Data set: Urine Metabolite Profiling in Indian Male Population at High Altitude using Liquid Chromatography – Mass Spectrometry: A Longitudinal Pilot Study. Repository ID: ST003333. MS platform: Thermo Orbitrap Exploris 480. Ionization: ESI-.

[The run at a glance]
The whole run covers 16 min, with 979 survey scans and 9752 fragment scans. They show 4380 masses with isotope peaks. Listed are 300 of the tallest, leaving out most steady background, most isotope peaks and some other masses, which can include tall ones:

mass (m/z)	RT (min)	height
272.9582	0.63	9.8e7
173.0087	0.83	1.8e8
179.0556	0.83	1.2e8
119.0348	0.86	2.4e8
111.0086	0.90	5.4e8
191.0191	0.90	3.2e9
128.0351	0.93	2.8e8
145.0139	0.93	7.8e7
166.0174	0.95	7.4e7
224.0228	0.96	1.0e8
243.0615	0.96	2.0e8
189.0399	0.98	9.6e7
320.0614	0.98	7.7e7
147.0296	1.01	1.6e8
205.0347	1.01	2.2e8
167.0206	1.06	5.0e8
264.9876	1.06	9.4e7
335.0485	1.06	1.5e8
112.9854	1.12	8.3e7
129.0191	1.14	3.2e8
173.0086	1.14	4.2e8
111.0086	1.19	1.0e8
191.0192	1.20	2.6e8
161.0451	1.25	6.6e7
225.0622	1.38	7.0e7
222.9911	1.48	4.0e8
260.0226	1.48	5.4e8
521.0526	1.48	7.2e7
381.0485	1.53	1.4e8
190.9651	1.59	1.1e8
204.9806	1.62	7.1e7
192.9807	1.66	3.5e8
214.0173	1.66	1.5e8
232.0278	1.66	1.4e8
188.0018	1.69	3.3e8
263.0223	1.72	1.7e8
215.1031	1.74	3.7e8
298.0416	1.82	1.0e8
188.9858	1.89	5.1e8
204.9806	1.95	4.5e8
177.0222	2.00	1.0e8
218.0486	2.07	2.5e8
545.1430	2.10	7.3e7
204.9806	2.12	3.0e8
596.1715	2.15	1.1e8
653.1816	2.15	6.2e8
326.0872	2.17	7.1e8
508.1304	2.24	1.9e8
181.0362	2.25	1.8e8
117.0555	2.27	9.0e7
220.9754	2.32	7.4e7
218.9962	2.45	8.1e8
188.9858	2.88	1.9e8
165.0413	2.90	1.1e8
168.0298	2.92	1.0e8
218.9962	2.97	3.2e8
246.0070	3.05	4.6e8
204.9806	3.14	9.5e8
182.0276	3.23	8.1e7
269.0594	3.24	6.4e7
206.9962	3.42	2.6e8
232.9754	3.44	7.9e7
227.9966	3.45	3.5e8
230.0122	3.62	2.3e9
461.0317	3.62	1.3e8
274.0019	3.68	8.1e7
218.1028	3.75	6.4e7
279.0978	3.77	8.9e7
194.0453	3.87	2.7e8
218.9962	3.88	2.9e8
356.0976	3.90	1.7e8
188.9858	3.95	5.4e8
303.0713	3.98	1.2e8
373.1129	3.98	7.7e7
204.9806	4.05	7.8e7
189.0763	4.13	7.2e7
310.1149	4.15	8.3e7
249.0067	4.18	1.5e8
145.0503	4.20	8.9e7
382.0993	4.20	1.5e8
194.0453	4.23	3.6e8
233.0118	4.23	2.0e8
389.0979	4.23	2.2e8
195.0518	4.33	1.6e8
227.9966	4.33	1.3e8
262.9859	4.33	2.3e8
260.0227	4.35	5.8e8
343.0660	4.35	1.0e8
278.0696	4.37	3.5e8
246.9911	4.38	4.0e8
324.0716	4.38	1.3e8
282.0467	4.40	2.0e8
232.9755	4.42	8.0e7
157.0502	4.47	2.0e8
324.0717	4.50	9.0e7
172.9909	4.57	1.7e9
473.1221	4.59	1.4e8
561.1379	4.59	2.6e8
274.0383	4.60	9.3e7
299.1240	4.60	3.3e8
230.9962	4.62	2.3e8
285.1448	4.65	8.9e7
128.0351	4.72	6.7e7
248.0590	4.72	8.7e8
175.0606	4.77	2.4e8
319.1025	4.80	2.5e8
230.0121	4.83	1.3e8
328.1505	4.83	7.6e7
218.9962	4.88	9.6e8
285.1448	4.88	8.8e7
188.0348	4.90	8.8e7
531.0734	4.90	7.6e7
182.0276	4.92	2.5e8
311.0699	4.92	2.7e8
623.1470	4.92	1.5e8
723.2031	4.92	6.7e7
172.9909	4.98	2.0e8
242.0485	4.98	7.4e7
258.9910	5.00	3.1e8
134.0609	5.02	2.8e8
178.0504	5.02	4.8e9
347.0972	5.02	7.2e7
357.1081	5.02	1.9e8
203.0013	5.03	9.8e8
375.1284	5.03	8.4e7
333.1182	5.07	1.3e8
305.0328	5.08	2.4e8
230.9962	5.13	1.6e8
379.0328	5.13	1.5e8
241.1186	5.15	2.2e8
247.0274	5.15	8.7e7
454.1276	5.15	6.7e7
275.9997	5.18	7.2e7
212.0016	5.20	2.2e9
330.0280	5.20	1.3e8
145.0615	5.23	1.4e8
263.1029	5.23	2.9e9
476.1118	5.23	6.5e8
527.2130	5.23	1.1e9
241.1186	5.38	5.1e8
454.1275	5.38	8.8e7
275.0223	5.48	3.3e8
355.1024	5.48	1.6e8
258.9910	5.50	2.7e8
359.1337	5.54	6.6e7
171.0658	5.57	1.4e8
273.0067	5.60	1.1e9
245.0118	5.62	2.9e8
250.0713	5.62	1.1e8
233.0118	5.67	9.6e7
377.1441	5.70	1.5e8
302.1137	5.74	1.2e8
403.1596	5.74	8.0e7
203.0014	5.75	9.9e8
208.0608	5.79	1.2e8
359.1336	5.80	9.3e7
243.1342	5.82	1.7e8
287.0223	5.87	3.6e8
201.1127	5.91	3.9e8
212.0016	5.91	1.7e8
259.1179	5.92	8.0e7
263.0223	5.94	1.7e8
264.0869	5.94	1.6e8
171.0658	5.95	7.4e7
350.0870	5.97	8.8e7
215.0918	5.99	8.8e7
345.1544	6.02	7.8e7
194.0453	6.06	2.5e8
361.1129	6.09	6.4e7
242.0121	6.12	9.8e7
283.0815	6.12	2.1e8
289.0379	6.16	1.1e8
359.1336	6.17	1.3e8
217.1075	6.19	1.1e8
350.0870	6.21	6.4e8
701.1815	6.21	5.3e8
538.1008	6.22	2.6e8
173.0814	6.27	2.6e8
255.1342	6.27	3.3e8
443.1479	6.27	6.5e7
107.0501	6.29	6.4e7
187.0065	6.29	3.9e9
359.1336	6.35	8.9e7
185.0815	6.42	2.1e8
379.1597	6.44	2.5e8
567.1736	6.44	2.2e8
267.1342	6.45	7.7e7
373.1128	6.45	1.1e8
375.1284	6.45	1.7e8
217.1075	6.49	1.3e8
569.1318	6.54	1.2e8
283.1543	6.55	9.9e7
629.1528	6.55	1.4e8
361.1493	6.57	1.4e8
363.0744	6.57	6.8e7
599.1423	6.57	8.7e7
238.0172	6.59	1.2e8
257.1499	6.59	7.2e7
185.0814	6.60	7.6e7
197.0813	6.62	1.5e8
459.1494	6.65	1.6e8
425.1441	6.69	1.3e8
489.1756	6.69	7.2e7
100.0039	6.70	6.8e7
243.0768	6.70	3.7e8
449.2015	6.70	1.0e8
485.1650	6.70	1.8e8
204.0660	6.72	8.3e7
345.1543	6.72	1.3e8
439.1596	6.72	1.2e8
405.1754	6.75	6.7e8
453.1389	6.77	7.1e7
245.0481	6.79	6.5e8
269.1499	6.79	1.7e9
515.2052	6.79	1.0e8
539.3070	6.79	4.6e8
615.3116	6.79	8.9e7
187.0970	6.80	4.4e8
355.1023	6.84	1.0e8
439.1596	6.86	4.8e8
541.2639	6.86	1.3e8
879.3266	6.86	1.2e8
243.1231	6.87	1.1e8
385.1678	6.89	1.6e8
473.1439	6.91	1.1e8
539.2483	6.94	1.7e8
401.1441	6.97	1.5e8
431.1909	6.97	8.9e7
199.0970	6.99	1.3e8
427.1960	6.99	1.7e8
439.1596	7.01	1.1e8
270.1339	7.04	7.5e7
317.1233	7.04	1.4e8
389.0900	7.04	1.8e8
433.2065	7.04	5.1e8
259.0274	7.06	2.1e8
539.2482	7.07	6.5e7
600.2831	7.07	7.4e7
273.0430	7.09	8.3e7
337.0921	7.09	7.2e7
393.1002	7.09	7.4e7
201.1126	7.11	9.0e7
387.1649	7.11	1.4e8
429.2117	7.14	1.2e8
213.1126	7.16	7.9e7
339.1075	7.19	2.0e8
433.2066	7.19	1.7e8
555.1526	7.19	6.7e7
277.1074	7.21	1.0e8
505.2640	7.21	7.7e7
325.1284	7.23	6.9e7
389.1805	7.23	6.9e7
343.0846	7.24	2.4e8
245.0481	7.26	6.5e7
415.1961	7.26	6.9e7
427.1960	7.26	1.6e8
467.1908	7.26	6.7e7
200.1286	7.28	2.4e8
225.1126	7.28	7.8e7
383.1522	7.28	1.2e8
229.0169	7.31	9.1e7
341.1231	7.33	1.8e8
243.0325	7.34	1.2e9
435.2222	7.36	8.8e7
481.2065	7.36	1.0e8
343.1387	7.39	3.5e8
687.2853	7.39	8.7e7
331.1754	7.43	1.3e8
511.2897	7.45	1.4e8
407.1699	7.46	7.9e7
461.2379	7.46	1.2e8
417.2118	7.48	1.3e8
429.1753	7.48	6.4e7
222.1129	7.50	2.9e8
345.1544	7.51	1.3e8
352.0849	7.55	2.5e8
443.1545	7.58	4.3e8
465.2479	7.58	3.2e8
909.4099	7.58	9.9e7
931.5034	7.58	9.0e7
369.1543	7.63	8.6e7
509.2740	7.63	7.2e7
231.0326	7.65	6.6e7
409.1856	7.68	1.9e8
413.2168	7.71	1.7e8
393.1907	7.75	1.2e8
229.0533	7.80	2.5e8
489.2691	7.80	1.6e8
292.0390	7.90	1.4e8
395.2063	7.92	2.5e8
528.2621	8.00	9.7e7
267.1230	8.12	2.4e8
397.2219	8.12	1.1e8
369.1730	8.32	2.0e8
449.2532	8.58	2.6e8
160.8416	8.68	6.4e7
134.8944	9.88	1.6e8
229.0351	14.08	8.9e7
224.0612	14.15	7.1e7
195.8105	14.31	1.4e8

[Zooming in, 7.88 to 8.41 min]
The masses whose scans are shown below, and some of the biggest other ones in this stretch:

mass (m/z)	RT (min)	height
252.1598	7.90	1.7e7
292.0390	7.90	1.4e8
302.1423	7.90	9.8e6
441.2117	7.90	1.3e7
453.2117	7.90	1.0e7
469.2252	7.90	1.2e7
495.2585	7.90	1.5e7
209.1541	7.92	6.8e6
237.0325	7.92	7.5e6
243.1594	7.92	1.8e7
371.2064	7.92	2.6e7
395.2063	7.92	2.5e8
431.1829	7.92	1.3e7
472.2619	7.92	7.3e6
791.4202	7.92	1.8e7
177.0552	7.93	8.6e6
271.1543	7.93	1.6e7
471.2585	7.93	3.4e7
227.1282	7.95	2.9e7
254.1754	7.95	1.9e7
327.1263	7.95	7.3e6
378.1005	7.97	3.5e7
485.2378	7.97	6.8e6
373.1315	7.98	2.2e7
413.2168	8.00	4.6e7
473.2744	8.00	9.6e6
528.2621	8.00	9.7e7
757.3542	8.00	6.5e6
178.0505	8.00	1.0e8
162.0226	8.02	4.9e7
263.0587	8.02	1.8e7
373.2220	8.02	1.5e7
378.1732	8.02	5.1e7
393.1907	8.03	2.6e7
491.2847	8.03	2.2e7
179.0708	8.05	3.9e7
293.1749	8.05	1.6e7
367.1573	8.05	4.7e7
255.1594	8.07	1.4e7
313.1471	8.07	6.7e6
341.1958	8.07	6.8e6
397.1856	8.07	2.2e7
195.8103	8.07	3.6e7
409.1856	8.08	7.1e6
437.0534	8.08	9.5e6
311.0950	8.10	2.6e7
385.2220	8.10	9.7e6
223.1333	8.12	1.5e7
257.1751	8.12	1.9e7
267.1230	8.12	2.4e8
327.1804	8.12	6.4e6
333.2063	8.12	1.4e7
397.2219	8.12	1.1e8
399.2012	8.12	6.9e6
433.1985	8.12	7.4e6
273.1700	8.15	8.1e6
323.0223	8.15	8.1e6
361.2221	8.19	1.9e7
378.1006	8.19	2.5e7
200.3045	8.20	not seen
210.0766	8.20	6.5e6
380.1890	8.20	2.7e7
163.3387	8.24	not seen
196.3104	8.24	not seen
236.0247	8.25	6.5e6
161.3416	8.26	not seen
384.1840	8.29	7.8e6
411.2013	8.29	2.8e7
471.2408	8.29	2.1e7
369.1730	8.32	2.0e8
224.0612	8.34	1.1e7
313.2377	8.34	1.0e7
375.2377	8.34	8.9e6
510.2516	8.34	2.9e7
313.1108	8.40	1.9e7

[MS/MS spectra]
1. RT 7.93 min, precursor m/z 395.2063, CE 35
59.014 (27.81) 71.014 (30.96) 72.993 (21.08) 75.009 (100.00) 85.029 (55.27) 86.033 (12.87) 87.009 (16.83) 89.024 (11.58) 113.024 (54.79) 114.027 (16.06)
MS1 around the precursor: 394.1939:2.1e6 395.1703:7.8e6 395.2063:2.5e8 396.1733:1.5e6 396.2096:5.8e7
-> Ion C21H31O7-, likely [M-H]- of C21H32O7; structure open.
Assigned peaks:
  59.014 C2H3O2-
  71.014 C3H3O2-
  72.993 C2HO3-
  75.009 C2H3O3-
  85.029 C4H5O2-
  87.009 C3H3O3-
  89.024 C3H5O3-
  113.024 C5H5O3-

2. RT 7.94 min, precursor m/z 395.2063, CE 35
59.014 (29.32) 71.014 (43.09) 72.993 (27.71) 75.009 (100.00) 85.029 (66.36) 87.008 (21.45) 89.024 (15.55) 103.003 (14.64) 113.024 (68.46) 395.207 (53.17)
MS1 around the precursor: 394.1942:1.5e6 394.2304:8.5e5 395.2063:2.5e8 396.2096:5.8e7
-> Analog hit: Androsterone glucuronide | CC12CCC3C(CCC4CC(OC5OC(C(=O)O)C(O)C(O)C5O)CCC43C)C1CCC2=O | [M-H]- | delta -70.0419 | -C4H6O. Ion C21H31O7-, neutral C21H32O7. The scaffold is a hypothesis.
Assigned peaks:
  59.014 C2H3O2-
  71.014 C3H3O2-
  72.993 C2HO3-
  75.009 C2H3O3-
  85.029 C4H5O2-
  87.008 C3H3O3-
  89.024 C3H5O3-
  113.024 C5H5O3-
  395.207 C21H31O7- precursor

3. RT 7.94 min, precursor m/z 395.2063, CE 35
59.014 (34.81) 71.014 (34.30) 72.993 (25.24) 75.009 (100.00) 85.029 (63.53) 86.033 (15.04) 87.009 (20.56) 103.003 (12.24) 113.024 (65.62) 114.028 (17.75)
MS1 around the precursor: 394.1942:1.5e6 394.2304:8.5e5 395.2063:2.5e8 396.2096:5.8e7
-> Ion C21H31O7-, likely [M-H]- of C21H32O7; structure open.
Assigned peaks:
  59.014 C2H3O2-
  71.014 C3H3O2-
  72.993 C2HO3-
  75.009 C2H3O3-
  85.029 C4H5O2-
  87.009 C3H3O3-
  103.003 C3H3O4-
  113.024 C5H5O3-

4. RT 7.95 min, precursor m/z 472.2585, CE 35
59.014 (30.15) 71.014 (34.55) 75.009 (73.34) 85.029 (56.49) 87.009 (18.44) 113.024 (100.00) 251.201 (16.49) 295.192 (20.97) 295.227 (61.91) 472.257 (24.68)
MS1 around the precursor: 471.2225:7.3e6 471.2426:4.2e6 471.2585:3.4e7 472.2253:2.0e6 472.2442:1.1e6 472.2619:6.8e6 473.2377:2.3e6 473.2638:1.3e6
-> Candidate ion formulas, none certain: C20H44NO7P2-, score 0.79. If right, neutral C20H45NO7P2, [M-H]-. Assuming C20H44NO7P2-: assigned product ions: 295.227 C18H31O3-, 251.201 C16H27O2-, 113.024 C5H5O3-, 87.009 C3H3O3-, 85.029 C4H5O2-, 75.009 C2H3O3-, 71.014 C3H3O2-, 59.014 C2H3O2-.

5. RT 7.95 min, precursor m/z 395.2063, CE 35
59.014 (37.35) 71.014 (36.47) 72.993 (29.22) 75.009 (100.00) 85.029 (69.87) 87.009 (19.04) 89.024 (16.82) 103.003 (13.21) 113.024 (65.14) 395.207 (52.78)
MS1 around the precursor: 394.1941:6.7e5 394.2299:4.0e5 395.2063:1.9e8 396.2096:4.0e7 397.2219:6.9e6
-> Ion C21H31O7-, likely [M-H]- of C21H32O7; structure open.
Assigned peaks:
  59.014 C2H3O2-
  71.014 C3H3O2-
  72.993 C2HO3-
  75.009 C2H3O3-
  85.029 C4H5O2-
  87.009 C3H3O3-
  89.024 C3H5O3-
  103.003 C3H3O4-
  113.024 C5H5O3-
  395.207 C21H31O7- precursor

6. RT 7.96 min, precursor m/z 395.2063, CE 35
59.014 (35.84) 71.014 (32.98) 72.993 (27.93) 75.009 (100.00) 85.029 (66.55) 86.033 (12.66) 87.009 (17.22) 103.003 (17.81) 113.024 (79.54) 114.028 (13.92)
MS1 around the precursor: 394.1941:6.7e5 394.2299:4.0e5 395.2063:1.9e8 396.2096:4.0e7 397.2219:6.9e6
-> Ion C21H31O7-, likely [M-H]- of C21H32O7; structure open.
Assigned peaks:
  59.014 C2H3O2-
  71.014 C3H3O2-
  72.993 C2HO3-
  75.009 C2H3O3-
  85.029 C4H5O2-
  87.009 C3H3O3-
  103.003 C3H3O4-
  113.024 C5H5O3-

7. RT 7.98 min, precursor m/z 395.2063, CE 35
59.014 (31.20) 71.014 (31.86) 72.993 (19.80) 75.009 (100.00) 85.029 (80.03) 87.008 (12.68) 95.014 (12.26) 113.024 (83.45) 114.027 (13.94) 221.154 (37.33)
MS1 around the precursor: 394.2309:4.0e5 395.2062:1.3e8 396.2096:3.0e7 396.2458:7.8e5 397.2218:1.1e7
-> Ion C21H31O7-, likely [M-H]- of C21H32O7; structure open.
Assigned peaks:
  59.014 C2H3O2-
  71.014 C3H3O2-
  72.993 C2HO3-
  75.009 C2H3O3-
  85.029 C4H5O2-
  87.008 C3H3O3-
  95.014 C5H3O2-
  113.024 C5H5O3-
  221.154 C14H21O2-

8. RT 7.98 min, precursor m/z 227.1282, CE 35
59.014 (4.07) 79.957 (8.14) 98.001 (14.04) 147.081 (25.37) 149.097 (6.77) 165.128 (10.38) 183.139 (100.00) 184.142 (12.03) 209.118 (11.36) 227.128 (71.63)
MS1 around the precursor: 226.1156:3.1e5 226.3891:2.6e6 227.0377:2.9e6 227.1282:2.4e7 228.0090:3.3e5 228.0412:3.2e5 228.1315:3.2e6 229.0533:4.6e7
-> Ion C12H19O4-, likely [M-H]- of C12H20O4; structure open. Likely class: Fatty Acyls.
Assigned peaks:
  59.014 C2H3O2-
  98.001 C4H2O3-•
  147.081 C10H11O-
  149.097 C10H13O- loss of C2H6O3
  165.128 C11H17O- loss of CH2O3
  183.139 C11H19O2- loss of CO2
  209.118 C12H17O3- loss of H2O
  227.128 C12H19O4- precursor

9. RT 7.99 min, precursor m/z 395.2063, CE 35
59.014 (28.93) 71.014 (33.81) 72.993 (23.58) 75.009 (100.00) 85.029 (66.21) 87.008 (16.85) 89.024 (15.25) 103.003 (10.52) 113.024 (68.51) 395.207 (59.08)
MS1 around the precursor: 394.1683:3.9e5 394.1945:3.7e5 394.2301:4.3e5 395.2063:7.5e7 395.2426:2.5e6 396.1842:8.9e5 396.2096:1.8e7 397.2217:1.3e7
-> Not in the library, but it fragments like Androsterone glucuronide (CC12CCC3C(CCC4CC(OC5OC(C(=O)O)C(O)C(O)C5O)CCC43C)C1CCC2=O) offset by -70.0419 = -C4H6O. That gives C21H32O7 ([M-H]-). The link is tentative.
Assigned peaks:
  59.014 C2H3O2-
  71.014 C3H3O2-
  72.993 C2HO3-
  75.009 C2H3O3-
  85.029 C4H5O2-
  87.008 C3H3O3-
  89.024 C3H5O3-
  113.024 C5H5O3-
  395.207 C21H31O7- precursor

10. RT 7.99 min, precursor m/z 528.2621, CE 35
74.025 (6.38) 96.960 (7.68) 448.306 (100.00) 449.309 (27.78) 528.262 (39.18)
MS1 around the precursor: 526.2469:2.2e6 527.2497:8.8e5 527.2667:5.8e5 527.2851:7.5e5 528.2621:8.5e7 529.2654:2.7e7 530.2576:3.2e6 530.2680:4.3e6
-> Ion C26H42NO8S-, likely [M-H]- of C26H43NO8S; structure open. Likely class: Steroids and steroid derivatives.
Ranked candidates for C26H43NO8S [M-H]-:
  CC(CCC(=O)NCC(=O)O)C1CCC2C3C(O)CC4CC(OS(=O)(=O)O)CCC4(C)C3CCC12C: 0.17
  not listed: 0.83
Assigned peaks:
  74.025 C2H4NO2-
  96.960 HO4S-
  448.306 C26H42NO5- loss of SO3
  528.262 C26H42NO8S- precursor

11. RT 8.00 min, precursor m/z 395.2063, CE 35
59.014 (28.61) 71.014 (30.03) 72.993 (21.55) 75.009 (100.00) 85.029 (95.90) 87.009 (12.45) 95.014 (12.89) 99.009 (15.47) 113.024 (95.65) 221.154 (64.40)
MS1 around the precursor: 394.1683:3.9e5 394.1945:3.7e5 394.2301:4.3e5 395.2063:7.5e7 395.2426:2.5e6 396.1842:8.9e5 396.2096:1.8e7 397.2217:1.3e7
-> Ion formula C21H31O7-; adduct and structure open.
Assigned peaks:
  59.014 C2H3O2-
  71.014 C3H3O2-
  72.993 C2HO3-
  75.009 C2H3O3-
  85.029 C4H5O2-
  87.009 C3H3O3-
  95.014 C5H3O2-
  99.009 C4H3O3-
  113.024 C5H5O3-
  221.154 C14H21O2-

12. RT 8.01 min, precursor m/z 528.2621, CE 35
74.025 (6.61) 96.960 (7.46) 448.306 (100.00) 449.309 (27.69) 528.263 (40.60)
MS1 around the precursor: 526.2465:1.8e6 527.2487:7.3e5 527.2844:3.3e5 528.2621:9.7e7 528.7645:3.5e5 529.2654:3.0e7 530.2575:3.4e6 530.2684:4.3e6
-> Ion C26H42NO8S-, likely [M-H]- of C26H43NO8S; structure open. Likely class: Steroids and steroid derivatives.
Ranked candidates for C26H43NO8S [M-H]-:
  CC(CCC(=O)NCC(=O)O)C1CCC2C3C(O)CC4CC(OS(=O)(=O)O)CCC4(C)C3CCC12C: 0.17
  not listed: 0.83
Assigned peaks:
  74.025 C2H4NO2-
  96.960 HO4S-
  448.306 C26H42NO5- loss of SO3
  528.263 C26H42NO8S- precursor

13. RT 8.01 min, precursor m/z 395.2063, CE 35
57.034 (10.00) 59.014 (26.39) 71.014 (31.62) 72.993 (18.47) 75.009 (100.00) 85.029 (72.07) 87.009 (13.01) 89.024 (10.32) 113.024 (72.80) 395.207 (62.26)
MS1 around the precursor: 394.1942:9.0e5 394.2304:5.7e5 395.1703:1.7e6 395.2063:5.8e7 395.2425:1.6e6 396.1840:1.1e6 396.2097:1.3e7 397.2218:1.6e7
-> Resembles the [M-H]- spectrum of Androsterone glucuronide (CC12CCC3C(CCC4CC(OC5OC(C(=O)O)C(O)C(O)C5O)CCC43C)C1CCC2=O, m/z 465.2494); the precursor differs by -C4H6O. Ion C21H31O7-, neutral C21H32O7. Treat the relationship as a lead only.
Assigned peaks:
  57.034 C3H5O-
  59.014 C2H3O2-
  71.014 C3H3O2-
  72.993 C2HO3-
  75.009 C2H3O3-
  85.029 C4H5O2-
  87.009 C3H3O3-
  89.024 C3H5O3-
  113.024 C5H5O3-
  395.207 C21H31O7- precursor

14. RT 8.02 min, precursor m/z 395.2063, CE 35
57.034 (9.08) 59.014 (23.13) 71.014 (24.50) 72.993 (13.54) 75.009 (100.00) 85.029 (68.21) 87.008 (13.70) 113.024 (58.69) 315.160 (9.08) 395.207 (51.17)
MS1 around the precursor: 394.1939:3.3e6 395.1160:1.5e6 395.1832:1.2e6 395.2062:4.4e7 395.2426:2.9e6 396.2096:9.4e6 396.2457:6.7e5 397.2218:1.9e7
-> Level 3: related to the [M-H]- ion of Androsterone glucuronide, CC12CCC3C(CCC4CC(OC5OC(C(=O)O)C(O)C(O)C5O)CCC43C)C1CCC2=O, with -C4H6O (-70.0419 Da). Formula C21H32O7, [M-H]-. The link is tentative.
Assigned peaks:
  57.034 C3H5O-
  59.014 C2H3O2-
  71.014 C3H3O2-
  72.993 C2HO3-
  75.009 C2H3O3-
  85.029 C4H5O2-
  87.008 C3H3O3-
  113.024 C5H5O3-
  395.207 C21H31O7- precursor

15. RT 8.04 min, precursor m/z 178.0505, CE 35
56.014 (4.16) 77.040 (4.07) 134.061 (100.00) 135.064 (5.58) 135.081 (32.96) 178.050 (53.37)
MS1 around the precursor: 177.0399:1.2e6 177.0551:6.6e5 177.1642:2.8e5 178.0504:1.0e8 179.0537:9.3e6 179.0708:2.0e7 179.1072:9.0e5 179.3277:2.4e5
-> Ion C9H8NO3-, likely [M-H]- of C9H9NO3; structure open. Likely class: Benzene and substituted derivatives.
Assigned peaks:
  56.014 C2H2NO-
  77.040 C6H5-
  134.061 C8H8NO- loss of CO2
  178.050 C9H8NO3- precursor

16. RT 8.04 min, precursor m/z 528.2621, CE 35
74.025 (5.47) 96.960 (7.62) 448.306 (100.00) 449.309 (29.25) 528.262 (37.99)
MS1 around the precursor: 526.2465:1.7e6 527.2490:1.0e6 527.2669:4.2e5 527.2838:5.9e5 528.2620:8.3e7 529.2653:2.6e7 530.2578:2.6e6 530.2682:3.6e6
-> Ion C26H42NO8S-, likely [M-H]- of C26H43NO8S; structure open. Likely class: Steroids and steroid derivatives.
Ranked candidates for C26H43NO8S [M-H]-:
  CC(CCC(=O)NCC(=O)O)C1CCC2C3C(O)CC4CC(OS(=O)(=O)O)CCC4(C)C3CCC12C: 0.17
  not listed: 0.83
Assigned peaks:
  74.025 C2H4NO2-
  96.960 HO4S-
  448.306 C26H42NO5- loss of SO3
  528.262 C26H42NO8S- precursor

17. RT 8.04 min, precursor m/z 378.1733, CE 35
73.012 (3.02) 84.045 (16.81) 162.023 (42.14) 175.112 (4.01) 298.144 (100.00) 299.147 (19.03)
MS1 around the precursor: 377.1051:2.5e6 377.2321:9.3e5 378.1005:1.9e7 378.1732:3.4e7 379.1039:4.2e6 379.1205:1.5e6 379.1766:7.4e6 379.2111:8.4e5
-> Formula C20H29NO4S ([M-H]-), rings plus double bonds: 7. No structure assigned.
Assigned peaks:
  84.045 C4H6NO-
  162.023 C5H8NO3S-
  175.112 C12H15O-
  298.144 C18H20NO3-

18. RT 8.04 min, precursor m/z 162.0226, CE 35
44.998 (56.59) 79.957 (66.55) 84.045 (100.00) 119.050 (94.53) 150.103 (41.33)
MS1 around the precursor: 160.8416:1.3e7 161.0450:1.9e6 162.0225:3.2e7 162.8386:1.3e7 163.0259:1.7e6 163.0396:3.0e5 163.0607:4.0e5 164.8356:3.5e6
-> Ion C5H8NO3S-, likely [M-H]- of C5H9NO3S; structure open. Likely class: Carboxylic acids and derivatives.
Ranked candidates for C5H9NO3S [M-H]-:
  N-acetyl-l-cysteine, CC(=O)NC(CS)C(=O)O: 0.46
  2-(2-oxoethylamino)-3-sulfanylpropanoic acid, O=CCNC(CS)C(=O)O: 0.06
  not listed: 0.48
Assigned peaks:
  44.998 CHO2-
  84.045 C4H6NO- loss of CH2O2S

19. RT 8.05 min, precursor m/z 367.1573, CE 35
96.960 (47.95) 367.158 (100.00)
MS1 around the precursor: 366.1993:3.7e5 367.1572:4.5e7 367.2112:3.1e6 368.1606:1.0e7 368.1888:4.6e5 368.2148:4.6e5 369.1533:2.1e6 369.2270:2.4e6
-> [M-H]- of C19H28O5S; best candidate, uncertain: dehydroepiandrosterone sulfate, CC12CCC3C(CC=C4CC(OS(=O)(=O)O)CCC43C)C1CCC2=O. Likely class: Steroids and steroid derivatives.
Ranked candidates for C19H28O5S [M-H]-:
  dehydroepiandrosterone sulfate, CC12CCC3C(CC=C4CC(OS(=O)(=O)O)CCC43C)C1CCC2=O: 0.58
  CC1CC2C(CC=C3CC(OS(=O)(=O)O)CCC32C)C2CCC(=O)C12: 0.07
  testosterone sulfate, CC12CCC(=O)C=C1CCC1C2CCC2(C)C(OS(=O)(=O)O)CCC12: 0.05
  not listed: 0.30
Assigned peaks:
  96.960 HO4S-
  367.158 C19H27O5S- precursor

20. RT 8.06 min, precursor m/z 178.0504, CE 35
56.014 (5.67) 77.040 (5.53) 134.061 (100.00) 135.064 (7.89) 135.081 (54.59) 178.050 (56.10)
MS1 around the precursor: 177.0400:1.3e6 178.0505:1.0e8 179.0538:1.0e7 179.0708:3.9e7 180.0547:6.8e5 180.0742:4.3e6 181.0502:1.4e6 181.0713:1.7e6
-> Ion C9H8NO3-, likely [M-H]- of C9H9NO3; structure open. Likely class: Benzene and substituted derivatives. This scan alone may not settle the call.
Assigned peaks:
  56.014 C2H2NO-
  77.040 C6H5-
  134.061 C8H8NO- loss of CO2
  178.050 C9H8NO3- precursor

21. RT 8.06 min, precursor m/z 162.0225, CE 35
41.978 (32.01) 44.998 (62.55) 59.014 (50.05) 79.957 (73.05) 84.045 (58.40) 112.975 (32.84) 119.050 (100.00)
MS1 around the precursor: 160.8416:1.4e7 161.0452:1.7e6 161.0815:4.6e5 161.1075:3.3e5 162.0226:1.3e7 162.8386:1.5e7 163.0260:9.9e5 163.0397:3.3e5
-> Ion C5H8NO3S-, likely [M-H]- of C5H9NO3S; structure open. Likely class: Carboxylic acids and derivatives.
Ranked candidates for C5H9NO3S [M-H]-:
  N-acetyl-l-cysteine, CC(=O)NC(CS)C(=O)O: 0.45
  2-(2-oxoethylamino)-3-sulfanylpropanoic acid, O=CCNC(CS)C(=O)O: 0.06
  not listed: 0.49
Assigned peaks:
  44.998 CHO2-
  59.014 C2H3O2-
  84.045 C4H6NO- loss of CH2O2S

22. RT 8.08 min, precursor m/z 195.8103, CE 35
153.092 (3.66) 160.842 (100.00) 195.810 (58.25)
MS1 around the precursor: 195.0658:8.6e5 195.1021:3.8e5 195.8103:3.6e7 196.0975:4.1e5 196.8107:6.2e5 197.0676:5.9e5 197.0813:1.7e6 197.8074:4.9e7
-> Likely inorganic or metal-containing ion. This scan alone may not settle the call.

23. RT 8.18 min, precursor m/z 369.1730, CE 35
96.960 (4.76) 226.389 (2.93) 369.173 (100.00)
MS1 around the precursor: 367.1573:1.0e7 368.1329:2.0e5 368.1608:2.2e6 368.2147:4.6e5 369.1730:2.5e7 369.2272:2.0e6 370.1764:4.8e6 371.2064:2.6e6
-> Tentatively epiandrosterone sulfate, CC12CCC3C(CCC4CC(OS(=O)(=O)O)CCC43C)C1CCC2=O or a related isomer (C19H30O5S, [M-H]-). This scan alone may not settle the call.
Ranked candidates for C19H30O5S [M-H]-:
  epiandrosterone sulfate, CC12CCC3C(CCC4CC(OS(=O)(=O)O)CCC43C)C1CCC2=O: 0.45
  4-androsten-3beta,17beta-diol 17-sulfate, CC12CCC(O)C=C1CCC1C2CCC2(C)C(OS(=O)(=O)O)CCC12: 0.13
  CC12CCC3C(CCC4=CCCCC43C)C1C(O)(OS(=O)(=O)O)CC2: 0.06
  not listed: 0.36
Assigned peaks:
  96.960 HO4S-
  369.173 C19H29O5S- precursor

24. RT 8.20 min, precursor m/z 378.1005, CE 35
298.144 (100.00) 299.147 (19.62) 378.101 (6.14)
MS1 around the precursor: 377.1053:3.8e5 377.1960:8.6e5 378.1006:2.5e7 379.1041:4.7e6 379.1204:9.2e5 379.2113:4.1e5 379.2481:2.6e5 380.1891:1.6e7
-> Ion C18H20NO6S-, likely [M-H]- of C18H21NO6S; structure open.
Assigned peaks:
  298.144 C18H20NO3- loss of SO3
  378.101 C18H20NO6S- precursor

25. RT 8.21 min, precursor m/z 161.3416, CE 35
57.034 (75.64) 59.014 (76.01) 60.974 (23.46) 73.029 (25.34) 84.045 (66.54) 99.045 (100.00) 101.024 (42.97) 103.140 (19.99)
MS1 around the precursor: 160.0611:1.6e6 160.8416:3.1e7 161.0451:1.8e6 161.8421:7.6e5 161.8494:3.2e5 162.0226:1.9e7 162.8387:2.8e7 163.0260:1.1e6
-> Unassigned.

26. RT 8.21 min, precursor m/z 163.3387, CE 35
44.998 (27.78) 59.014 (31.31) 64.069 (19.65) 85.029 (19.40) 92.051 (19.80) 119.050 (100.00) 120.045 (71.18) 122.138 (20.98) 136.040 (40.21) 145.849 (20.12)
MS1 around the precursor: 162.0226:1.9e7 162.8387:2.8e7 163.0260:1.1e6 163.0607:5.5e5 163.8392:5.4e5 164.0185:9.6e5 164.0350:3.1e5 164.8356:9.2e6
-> Not annotated.

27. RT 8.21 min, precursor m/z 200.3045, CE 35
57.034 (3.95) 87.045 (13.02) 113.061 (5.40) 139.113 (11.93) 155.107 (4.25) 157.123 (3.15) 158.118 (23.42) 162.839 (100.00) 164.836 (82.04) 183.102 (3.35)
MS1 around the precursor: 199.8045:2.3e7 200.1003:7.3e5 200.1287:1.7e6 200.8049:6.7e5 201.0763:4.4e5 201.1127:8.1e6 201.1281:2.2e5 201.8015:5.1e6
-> No confident match or formula.

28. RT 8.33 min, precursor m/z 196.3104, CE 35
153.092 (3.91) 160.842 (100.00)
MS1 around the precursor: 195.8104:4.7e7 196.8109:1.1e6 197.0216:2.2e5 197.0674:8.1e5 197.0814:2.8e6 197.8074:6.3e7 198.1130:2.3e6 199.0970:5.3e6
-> Likely inorganic or metal-containing ion. This scan alone may not settle the call.

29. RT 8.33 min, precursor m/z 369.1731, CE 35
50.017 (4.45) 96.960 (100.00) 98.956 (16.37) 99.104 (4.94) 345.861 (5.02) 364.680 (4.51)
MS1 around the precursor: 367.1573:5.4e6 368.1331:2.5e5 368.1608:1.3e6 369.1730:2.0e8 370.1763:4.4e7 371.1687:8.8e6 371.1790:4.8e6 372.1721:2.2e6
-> [M-H]- of C19H30O5S; best candidate, uncertain: epiandrosterone sulfate, CC12CCC3C(CCC4CC(OS(=O)(=O)O)CCC43C)C1CCC2=O.
Ranked candidates for C19H30O5S [M-H]-:
  epiandrosterone sulfate, CC12CCC3C(CCC4CC(OS(=O)(=O)O)CCC43C)C1CCC2=O: 0.53
  not listed: 0.47
Assigned peaks:
  96.960 HO4S-

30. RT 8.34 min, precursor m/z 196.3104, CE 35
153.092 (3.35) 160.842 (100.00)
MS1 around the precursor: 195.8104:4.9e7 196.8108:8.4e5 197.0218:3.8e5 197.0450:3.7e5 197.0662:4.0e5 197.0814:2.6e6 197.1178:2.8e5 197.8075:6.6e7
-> Likely inorganic or metal-containing ion. This scan alone may not settle the call.

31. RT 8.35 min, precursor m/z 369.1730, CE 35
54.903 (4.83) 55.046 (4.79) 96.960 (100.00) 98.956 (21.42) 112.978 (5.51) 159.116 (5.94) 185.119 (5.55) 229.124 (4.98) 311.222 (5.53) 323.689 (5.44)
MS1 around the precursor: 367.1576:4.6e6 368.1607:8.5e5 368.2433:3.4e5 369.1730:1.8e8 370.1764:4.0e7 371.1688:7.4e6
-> Tentatively epiandrosterone sulfate, CC12CCC3C(CCC4CC(OS(=O)(=O)O)CCC43C)C1CCC2=O or a related isomer (C19H30O5S, [M-H]-). This scan alone may not settle the call.
Ranked candidates for C19H30O5S [M-H]-:
  epiandrosterone sulfate, CC12CCC3C(CCC4CC(OS(=O)(=O)O)CCC43C)C1CCC2=O: 0.45
  4-androsten-3beta,17beta-diol 17-sulfate, CC12CCC(O)C=C1CCC1C2CCC2(C)C(OS(=O)(=O)O)CCC12: 0.13
  CC12CCC3C(CCC4=CCCCC43C)C1C(O)(OS(=O)(=O)O)CC2: 0.06
  not listed: 0.36
Assigned peaks:
  96.960 HO4S-
  185.119 C10H17O3-

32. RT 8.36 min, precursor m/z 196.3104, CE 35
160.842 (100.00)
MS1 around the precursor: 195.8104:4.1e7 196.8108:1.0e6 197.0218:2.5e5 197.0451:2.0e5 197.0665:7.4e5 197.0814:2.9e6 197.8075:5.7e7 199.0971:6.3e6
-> Likely inorganic or metal-containing ion.

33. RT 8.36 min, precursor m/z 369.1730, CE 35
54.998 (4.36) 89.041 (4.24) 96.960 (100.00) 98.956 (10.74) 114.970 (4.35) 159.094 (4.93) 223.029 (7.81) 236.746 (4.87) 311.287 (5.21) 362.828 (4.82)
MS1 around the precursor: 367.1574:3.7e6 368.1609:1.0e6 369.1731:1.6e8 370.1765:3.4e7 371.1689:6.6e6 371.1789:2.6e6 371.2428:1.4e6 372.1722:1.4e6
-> Tentatively epiandrosterone sulfate, CC12CCC3C(CCC4CC(OS(=O)(=O)O)CCC43C)C1CCC2=O or a related isomer (C19H30O5S, [M-H]-). This scan alone may not settle the call.
Ranked candidates for C19H30O5S [M-H]-:
  epiandrosterone sulfate, CC12CCC3C(CCC4CC(OS(=O)(=O)O)CCC43C)C1CCC2=O: 0.45
  4-androsten-3beta,17beta-diol 17-sulfate, CC12CCC(O)C=C1CCC1C2CCC2(C)C(OS(=O)(=O)O)CCC12: 0.13
  CC12CCC3C(CCC4=CCCCC43C)C1C(O)(OS(=O)(=O)O)CC2: 0.06
  not listed: 0.36
Assigned peaks:
  96.960 HO4S-

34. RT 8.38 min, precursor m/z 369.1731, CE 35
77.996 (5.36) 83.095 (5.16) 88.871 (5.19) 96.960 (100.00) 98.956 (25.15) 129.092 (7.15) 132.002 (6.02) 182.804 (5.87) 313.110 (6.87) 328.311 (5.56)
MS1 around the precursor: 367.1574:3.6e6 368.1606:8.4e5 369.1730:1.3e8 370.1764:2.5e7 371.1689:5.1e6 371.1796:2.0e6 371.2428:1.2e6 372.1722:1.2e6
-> Ion C19H29O5S-, likely [M-H]- of C19H30O5S; structure open. This scan alone may not settle the call.
Ranked candidates for C19H30O5S [M-H]-:
  epiandrosterone sulfate, CC12CCC3C(CCC4CC(OS(=O)(=O)O)CCC43C)C1CCC2=O: 0.38
  not listed: 0.62
Assigned peaks:
  96.960 HO4S-
  129.092 C7H13O2-
  313.110 C15H21O5S- loss of C4H8

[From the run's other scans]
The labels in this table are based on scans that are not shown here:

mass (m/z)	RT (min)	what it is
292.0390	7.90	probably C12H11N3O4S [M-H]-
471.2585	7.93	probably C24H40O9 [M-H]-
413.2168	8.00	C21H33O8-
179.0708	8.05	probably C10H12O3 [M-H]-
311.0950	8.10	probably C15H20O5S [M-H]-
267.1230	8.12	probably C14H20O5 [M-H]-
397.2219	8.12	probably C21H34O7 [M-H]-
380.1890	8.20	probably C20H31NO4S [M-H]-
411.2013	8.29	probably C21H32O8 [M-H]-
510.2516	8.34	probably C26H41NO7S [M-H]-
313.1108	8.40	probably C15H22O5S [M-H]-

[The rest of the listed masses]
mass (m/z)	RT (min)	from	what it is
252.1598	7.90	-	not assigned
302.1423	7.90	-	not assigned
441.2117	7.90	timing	probably [M+HCOO]- of the molecule that gives 395.2063 (C21H32O7)
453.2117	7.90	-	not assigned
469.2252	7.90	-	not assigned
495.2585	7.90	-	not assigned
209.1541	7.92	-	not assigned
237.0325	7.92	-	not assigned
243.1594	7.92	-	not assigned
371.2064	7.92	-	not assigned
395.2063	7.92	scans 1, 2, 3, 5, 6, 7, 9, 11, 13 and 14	probably C21H32O7 [M-H]-
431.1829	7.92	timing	probably [M+Cl]- of the molecule that gives 395.2063 (C21H32O7)
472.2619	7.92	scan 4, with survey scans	probably an isotope peak of 471.2585
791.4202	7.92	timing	probably [2M-H]- of the molecule that gives 395.2063 (C21H32O7)
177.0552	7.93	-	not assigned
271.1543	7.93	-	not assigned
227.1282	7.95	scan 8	probably C12H20O4 [M-H]-
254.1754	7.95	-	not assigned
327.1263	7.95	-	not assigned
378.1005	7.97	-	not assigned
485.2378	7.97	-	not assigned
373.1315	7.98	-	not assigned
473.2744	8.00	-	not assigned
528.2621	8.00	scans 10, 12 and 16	probably C26H43NO8S [M-H]-
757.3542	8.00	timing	probably [2M-H]- of the molecule that gives 378.1732 (C20H29NO4S)
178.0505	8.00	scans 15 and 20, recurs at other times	probably C9H9NO3 [M-H]- (perhaps background, or a peak's tail)
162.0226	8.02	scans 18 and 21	probably C5H9NO3S [M-H]-
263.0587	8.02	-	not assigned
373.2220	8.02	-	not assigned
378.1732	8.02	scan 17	probably C20H29NO4S [M-H]-
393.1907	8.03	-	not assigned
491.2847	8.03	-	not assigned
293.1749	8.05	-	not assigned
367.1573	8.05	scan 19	tentatively dehydroepiandrosterone sulfate, C19H28O5S [M-H]-
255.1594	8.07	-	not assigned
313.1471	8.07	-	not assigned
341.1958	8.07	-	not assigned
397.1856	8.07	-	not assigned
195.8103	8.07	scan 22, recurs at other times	probably an inorganic or metal-containing ion (perhaps background, or a peak's tail)
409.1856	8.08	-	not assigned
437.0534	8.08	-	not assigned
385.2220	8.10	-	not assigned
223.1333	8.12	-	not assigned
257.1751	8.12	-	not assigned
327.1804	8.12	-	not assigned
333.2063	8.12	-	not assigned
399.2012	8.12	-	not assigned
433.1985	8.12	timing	probably [M+Cl]- of the molecule that gives 397.2219 (C21H34O7)
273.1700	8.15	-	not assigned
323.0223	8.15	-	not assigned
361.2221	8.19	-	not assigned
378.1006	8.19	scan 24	probably C18H21NO6S [M-H]-
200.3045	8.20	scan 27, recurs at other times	not assigned (perhaps background, or a peak's tail)
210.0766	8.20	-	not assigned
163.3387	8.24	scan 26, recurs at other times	not assigned (perhaps background, or a peak's tail)
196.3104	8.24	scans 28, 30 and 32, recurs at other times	probably an inorganic or metal-containing ion (not in the survey scan, so doubtful) (perhaps background, or a peak's tail)
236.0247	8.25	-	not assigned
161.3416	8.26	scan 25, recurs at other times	not assigned (perhaps background, or a peak's tail)
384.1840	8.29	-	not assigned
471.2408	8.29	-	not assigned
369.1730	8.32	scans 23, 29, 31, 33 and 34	tentatively epiandrosterone sulfate or an isomer, C19H30O5S [M-H]-
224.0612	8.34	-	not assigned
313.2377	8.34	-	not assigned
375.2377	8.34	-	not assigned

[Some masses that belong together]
- At 7.92 min, 4 masses probably come from one molecule, C21H32O7: 395.2063 [M-H]-, 441.2117 [M+HCOO]-, 431.1829 [M+Cl]- and 791.4202 [2M-H]-.
- At 8.02 min, 2 masses probably come from one molecule, C20H29NO4S: 378.1732 [M-H]- and 757.3542 [2M-H]-.
- At 8.12 min, 2 masses probably come from one molecule, C21H34O7: 397.2219 [M-H]- and 433.1985 [M+Cl]-.